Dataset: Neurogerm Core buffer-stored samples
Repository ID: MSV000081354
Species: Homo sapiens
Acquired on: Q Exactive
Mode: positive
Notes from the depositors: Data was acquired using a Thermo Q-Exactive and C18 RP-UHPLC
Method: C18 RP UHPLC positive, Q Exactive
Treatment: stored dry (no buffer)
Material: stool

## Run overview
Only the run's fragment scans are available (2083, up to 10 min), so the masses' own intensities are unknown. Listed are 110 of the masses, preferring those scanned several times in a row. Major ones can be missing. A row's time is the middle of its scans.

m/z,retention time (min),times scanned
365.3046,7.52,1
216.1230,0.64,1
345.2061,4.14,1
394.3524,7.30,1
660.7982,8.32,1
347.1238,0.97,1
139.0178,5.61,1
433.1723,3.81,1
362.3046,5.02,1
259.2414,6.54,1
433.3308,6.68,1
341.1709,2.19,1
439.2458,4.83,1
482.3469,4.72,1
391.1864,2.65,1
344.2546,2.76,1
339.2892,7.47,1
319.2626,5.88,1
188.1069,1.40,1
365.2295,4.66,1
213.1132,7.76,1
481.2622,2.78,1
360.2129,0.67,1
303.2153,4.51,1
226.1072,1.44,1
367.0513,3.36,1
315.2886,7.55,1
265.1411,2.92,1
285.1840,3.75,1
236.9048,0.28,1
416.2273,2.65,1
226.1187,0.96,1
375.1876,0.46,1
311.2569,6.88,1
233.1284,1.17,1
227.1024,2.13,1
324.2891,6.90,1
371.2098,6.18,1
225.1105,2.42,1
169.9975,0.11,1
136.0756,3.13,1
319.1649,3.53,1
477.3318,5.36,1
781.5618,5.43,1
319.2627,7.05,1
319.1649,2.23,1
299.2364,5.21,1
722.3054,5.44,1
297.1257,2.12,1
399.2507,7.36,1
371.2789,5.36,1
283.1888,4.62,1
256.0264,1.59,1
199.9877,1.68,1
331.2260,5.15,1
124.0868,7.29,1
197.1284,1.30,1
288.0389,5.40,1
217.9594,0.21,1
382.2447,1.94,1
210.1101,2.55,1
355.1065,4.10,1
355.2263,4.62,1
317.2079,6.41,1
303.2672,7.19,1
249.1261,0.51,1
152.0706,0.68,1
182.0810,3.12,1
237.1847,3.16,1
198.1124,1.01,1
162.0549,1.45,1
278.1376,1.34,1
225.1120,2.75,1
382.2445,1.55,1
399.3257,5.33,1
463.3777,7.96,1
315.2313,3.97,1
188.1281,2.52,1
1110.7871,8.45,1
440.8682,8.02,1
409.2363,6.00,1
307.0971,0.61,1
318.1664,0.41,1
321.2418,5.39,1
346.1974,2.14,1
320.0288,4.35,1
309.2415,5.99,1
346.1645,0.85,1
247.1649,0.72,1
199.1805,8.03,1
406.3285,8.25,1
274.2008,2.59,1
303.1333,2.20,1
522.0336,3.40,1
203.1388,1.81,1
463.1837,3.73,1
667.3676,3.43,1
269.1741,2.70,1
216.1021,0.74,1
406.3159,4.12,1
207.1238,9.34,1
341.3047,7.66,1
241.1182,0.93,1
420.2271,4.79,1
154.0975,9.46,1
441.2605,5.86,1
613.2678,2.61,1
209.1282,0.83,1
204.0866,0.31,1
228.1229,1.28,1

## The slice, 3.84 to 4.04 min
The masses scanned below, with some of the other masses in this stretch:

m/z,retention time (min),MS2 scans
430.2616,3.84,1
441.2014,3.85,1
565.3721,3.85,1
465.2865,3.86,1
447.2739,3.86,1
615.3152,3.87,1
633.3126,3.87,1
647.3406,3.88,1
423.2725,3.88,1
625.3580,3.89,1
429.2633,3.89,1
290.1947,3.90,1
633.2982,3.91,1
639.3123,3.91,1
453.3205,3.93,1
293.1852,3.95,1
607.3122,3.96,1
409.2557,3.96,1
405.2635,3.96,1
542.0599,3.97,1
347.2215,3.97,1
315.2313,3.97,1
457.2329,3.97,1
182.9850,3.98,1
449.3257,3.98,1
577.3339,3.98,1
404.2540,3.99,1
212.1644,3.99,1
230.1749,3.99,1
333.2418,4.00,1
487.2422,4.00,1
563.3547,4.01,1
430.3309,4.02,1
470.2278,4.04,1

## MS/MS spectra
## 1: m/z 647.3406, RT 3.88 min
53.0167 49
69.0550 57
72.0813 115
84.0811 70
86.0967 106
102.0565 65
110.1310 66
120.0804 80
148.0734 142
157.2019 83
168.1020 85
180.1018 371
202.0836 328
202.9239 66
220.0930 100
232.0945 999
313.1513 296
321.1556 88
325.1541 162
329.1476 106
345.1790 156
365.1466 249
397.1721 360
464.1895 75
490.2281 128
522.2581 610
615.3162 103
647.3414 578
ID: Losses from the precursor: CH4O to 615.3162. Fragment formulas: 325.1541 C19H21N2O3+, 232.0945 C11H15NNaO3+, 202.0836 C10H13NNaO2+, 180.1018 C10H14NO2+. Ion C34H48N4NaO7+, likely [M+Na]+ of C34H48N4O7; structure open.

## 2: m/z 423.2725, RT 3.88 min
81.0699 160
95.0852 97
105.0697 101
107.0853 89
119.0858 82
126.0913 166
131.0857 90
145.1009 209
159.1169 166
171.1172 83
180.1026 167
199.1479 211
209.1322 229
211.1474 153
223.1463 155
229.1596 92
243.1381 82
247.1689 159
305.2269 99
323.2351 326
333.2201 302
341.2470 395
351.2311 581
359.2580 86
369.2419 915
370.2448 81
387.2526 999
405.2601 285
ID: Losses from the precursor: 2 H2O to 387.2526, 3 H2O to 369.2419. Assigned ions: 387.2526 C24H35O4+, 369.2419 C24H33O3+, 351.2311 C24H31O2+, 341.2470 C23H33O2+, 333.2201 C24H29O+, 209.1322 C16H17+. Ion C24H39O6+, likely [M+H]+ of C24H38O6; structure open. Likely class: Steroids and steroid derivatives.
Chance of each structure for C24H38O6 [M+H]+: CC(CCC(=O)O)C1CCC2C3C(O)CC4CC(O)CCC4(C)C3C(=O)C(O)C12C, p=16%; CC(CCC(=O)O)C1CCC2C3C(=O)C(O)C4CC(O)CCC4(C)C3CC(O)C12C, p=13%; not listed, p=71%

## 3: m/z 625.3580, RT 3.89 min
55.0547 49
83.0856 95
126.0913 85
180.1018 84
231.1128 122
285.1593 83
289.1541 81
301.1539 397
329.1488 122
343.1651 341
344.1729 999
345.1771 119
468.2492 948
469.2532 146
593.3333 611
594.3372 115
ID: Elutes with scan 1, and the two masses fit one molecule, C34H48N4O7, as [M+Na]+ there and [M+H]+ here. The ion is then C34H49N4O7+.

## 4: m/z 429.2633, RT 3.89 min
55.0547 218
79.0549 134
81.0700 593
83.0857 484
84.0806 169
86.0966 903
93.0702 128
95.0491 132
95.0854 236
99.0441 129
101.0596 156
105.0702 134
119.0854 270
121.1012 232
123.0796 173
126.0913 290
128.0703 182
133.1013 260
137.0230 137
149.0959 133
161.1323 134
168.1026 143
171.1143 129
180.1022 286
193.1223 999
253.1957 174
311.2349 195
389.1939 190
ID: Low-mass fragments fit 126.0913 C7H12NO+, 119.0854 C9H11+, 86.0966 C5H12N+, 83.0857 C6H11+, 81.0700 C6H9+. Commonly read as 86.0966 (leucine or isoleucine immonium), though other structures fit.

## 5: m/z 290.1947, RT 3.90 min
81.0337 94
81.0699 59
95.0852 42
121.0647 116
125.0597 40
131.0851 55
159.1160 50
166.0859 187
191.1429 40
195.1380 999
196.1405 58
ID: Low-mass fragments fit 131.0851 C10H11+, 81.0699 C6H9+, 81.0337 C5H5O+. Ranked ion formulas (unconfirmed): C14H28NO5+, score 0.31.

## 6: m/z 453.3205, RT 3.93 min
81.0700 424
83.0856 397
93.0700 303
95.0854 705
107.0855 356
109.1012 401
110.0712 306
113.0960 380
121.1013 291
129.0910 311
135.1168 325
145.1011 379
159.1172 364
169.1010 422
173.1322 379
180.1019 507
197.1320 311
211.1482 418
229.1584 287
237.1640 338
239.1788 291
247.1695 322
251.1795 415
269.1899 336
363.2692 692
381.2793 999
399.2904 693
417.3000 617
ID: Peaks explained: 417.3000 C26H41O4+, 399.2904 C26H39O3+, 381.2793 C26H37O2+, 363.2692 C26H35O+, 95.0854 C7H11+, 81.0700 C6H9+. The ion is C26H45O6+.

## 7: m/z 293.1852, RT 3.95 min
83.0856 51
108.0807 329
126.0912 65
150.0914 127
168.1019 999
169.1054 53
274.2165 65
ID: The ion is C16H25N2O3+.

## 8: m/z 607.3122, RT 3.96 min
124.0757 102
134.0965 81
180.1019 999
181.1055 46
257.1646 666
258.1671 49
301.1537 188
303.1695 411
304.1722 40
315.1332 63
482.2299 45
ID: Assigned product ions: 303.1695 C17H23N2O3+, 257.1646 C16H21N2O+, 180.1019 C10H14NO2+. Ion C33H43N4O7+, likely [M+H]+ of C33H42N4O7; structure open. Likely class: Tetrapyrroles and derivatives.

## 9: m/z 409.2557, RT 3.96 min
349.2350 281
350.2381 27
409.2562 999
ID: Ion C21H38NaO6+, likely [M+Na]+ of C21H38O6; structure open. Likely class: Fatty Acyls.
Chance of each structure for C21H38O6 [M+Na]+: CCCCCC1OC(C(CCCCCCCC(=O)OC)OC(C)=O)CC1O, p=11%; 8-acetyloxy-2,2,14,14-tetramethylpentadecanedioic acid, CC(=O)OC(CCCCCC(C)(C)C(=O)O)CCCCCC(C)(C)C(=O)O, p=6%; not listed, p=83%

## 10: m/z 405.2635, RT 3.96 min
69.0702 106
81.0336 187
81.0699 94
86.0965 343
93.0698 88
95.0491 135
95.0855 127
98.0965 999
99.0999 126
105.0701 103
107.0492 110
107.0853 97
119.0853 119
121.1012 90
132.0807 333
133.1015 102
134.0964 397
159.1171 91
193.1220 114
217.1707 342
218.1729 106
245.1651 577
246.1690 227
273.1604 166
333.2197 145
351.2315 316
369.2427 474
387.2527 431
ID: Losses from the precursor: H2O to 387.2527, 2 H2O to 369.2427, 3 H2O to 351.2315. Low-mass fragments fit 134.0964 C9H12N+, 132.0807 C9H10N+, 98.0965 C6H12N+, 86.0965 C5H12N+, 81.0336 C5H5O+. Commonly read as 86.0965 (leucine or isoleucine immonium), though other structures fit.

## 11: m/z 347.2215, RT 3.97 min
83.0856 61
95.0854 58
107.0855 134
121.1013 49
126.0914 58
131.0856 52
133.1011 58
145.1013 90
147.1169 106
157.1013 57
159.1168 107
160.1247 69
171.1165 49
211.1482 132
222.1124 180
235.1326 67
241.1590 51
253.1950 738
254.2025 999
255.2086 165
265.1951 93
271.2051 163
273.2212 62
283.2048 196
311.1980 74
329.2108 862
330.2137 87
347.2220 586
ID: Assigned product ions: 329.2108 C21H29O3+, 283.2048 C20H27O+, 271.2051 C19H27O+, 253.1950 C19H25+, 211.1482 C16H19+, 107.0855 C8H11+. The ion is C21H31O4+. Likely class: Steroids and steroid derivatives.

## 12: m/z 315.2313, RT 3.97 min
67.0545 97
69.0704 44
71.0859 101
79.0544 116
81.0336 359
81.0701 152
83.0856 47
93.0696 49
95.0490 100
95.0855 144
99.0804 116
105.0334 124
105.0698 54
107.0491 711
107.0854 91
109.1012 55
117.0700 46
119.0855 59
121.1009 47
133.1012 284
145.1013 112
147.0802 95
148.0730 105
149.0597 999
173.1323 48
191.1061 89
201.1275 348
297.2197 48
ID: Assigned product ions: 149.0597 C9H9O2+, 107.0491 C7H7O+, 81.0336 C5H5O+. The ion is C21H31O2+.

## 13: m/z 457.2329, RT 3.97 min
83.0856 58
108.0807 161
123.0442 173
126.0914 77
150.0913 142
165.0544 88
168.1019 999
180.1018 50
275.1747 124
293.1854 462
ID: Ranked ion formulas (unconfirmed): C25H33N2O6+, score 0.67. If C25H33N2O6+: fragments: 293.1854 C16H25N2O3+, 168.1019 C9H14NO2+, 123.0442 C7H7O2+, 108.0807 C7H10N+.

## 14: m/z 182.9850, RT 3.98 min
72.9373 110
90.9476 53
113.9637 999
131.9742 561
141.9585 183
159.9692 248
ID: Reads as inorganic or metal-containing ion.

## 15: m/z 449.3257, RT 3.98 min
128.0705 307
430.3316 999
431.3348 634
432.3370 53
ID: Tentative composition C27H45O5+. This ion alone may not settle the call. Much of the strong signal is not assigned to this ion.

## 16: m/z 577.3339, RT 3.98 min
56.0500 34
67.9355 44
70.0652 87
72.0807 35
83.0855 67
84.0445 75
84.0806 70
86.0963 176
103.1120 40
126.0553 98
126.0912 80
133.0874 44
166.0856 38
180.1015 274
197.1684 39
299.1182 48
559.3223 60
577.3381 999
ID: Losses from the precursor: H2O to 559.3223. Low-mass fragments fit 126.0553 C6H8NO2+, 86.0963 C5H12N+, 84.0806 C5H10N+, 84.0445 C4H6NO+, 70.0652 C4H8N+. Commonly read as 86.0963 (leucine or isoleucine immonium), 84.0806 (lysine or pipecolate immonium), 84.0445 (glutamate or glutamine fragment), though other structures fit.

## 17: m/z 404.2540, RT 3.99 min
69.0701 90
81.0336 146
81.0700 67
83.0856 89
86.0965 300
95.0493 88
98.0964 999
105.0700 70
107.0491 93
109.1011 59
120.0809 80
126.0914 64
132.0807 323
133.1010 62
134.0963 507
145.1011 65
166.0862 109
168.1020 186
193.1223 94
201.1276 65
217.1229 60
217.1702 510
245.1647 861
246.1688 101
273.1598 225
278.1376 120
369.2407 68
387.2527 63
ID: Ranked ion formulas (unconfirmed): C22H34N3O4+, score 0.58. The first would be C22H33N3O4 as [M+H]+. If C22H34N3O4+: fragments: 245.1647 C15H21N2O+, 217.1702 C14H21N2+, 134.0963 C9H12N+, 132.0807 C9H10N+, 98.0964 C6H12N+, 86.0965 C5H12N+.

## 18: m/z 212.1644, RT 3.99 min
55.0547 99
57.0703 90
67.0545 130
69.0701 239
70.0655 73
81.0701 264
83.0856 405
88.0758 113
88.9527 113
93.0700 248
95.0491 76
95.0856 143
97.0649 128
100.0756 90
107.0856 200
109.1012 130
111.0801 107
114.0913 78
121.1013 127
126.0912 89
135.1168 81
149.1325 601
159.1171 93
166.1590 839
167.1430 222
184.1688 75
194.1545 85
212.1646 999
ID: Fragments: 166.1590 C11H20N+, 149.1325 C11H17+, 83.0856 C6H11+, 81.0701 C6H9+. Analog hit: Dodecanedioic acid | O=C(O)CCCCCCCCCCC(=O)O | [M+H-H2O]+ | delta -0.9840 | +HN -O. That gives C12H22NO2+. The link is tentative.

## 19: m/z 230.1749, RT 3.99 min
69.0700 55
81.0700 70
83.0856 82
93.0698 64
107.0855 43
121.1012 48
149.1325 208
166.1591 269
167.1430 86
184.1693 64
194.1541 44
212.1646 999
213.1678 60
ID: Fragments: 212.1646 C12H22NO2+, 166.1591 C11H20N+, 149.1325 C11H17+. Ion C12H24NO3+, likely [M+H]+ of C12H23NO3; structure open. Likely class: Fatty Acyls.
Chance of each structure for C12H23NO3 [M+H]+: 12-amino-12-oxododecanoic acid, NC(=O)CCCCCCCCCCC(=O)O (in silico), p=21%; not listed, p=79%

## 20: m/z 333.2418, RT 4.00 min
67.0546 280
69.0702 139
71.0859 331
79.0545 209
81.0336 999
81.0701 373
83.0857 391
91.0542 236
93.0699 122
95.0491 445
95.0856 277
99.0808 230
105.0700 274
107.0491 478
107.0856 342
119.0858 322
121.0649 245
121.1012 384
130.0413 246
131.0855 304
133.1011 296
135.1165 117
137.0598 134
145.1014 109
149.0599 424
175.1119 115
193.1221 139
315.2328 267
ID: Assigned product ions: 149.0599 C9H9O2+, 107.0491 C7H7O+, 95.0491 C6H7O+, 81.0336 C5H5O+. The ion is C21H33O3+.

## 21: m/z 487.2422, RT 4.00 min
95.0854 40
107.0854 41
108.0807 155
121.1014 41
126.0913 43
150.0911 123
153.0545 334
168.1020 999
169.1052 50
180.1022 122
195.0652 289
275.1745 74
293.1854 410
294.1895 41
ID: Low-mass fragments fit 153.0545 C8H9O3+, 108.0807 C7H10N+. Ranked ion formulas (unconfirmed): C26H35N2O7+, score 0.17.

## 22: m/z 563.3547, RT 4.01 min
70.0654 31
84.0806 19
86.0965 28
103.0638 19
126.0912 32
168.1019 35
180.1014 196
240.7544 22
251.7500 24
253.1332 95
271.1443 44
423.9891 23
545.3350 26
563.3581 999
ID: Low-mass fragments fit 86.0965 C5H12N+, 84.0806 C5H10N+, 70.0654 C4H8N+. Commonly read as 70.0654 (proline immonium), though other structures fit. Ranked ion formulas (unconfirmed): C27H51N2O10+, score 0.10.

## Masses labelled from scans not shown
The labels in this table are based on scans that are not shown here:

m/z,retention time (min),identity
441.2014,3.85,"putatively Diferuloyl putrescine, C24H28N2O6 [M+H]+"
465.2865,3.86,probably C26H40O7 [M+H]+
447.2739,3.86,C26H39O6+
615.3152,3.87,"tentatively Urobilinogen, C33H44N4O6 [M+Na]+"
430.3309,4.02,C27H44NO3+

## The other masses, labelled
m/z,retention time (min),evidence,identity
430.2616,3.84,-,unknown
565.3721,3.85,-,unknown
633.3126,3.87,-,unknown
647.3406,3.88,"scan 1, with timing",probably [M+Na]+ of the molecule that gives 625.3580 (C34H48N4O7)
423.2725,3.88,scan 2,probably C24H38O6 [M+H]+
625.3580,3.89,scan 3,probably C34H48N4O7 [M+H]+
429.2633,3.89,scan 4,unknown
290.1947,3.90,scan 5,unknown
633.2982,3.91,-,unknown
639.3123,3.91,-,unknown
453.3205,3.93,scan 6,C26H45O6+
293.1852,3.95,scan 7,C16H25N2O3+
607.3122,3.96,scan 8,probably C33H42N4O7 [M+H]+
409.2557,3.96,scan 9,probably C21H38O6 [M+Na]+
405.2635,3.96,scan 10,unknown
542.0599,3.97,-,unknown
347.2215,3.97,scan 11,C21H31O4+
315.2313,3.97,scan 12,C21H31O2+
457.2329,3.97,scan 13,unknown
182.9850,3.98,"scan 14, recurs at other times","probably an inorganic or metal-containing ion (perhaps background, or a peak's tail)"
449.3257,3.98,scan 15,tentatively C27H45O5+ (the spectrum may be mixed)
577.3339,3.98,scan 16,unknown
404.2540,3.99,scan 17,unknown
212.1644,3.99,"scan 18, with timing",probably [M+H-H2O]+ of the molecule that gives 230.1749 (C12H23NO3)
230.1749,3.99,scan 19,probably C12H23NO3 [M+H]+
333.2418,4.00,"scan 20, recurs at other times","C21H33O3+ (perhaps background, or a peak's tail)"
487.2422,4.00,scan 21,unknown
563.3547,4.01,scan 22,unknown
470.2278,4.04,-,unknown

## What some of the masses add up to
- At 3.89 min, 2 masses probably come from one molecule, C34H48N4O7: 625.3580 [M+H]+ and 647.3406 [M+Na]+.
- At 3.99 min, 2 masses probably come from one molecule, C12H23NO3: 230.1749 [M+H]+ and 212.1644 [M+H-H2O]+.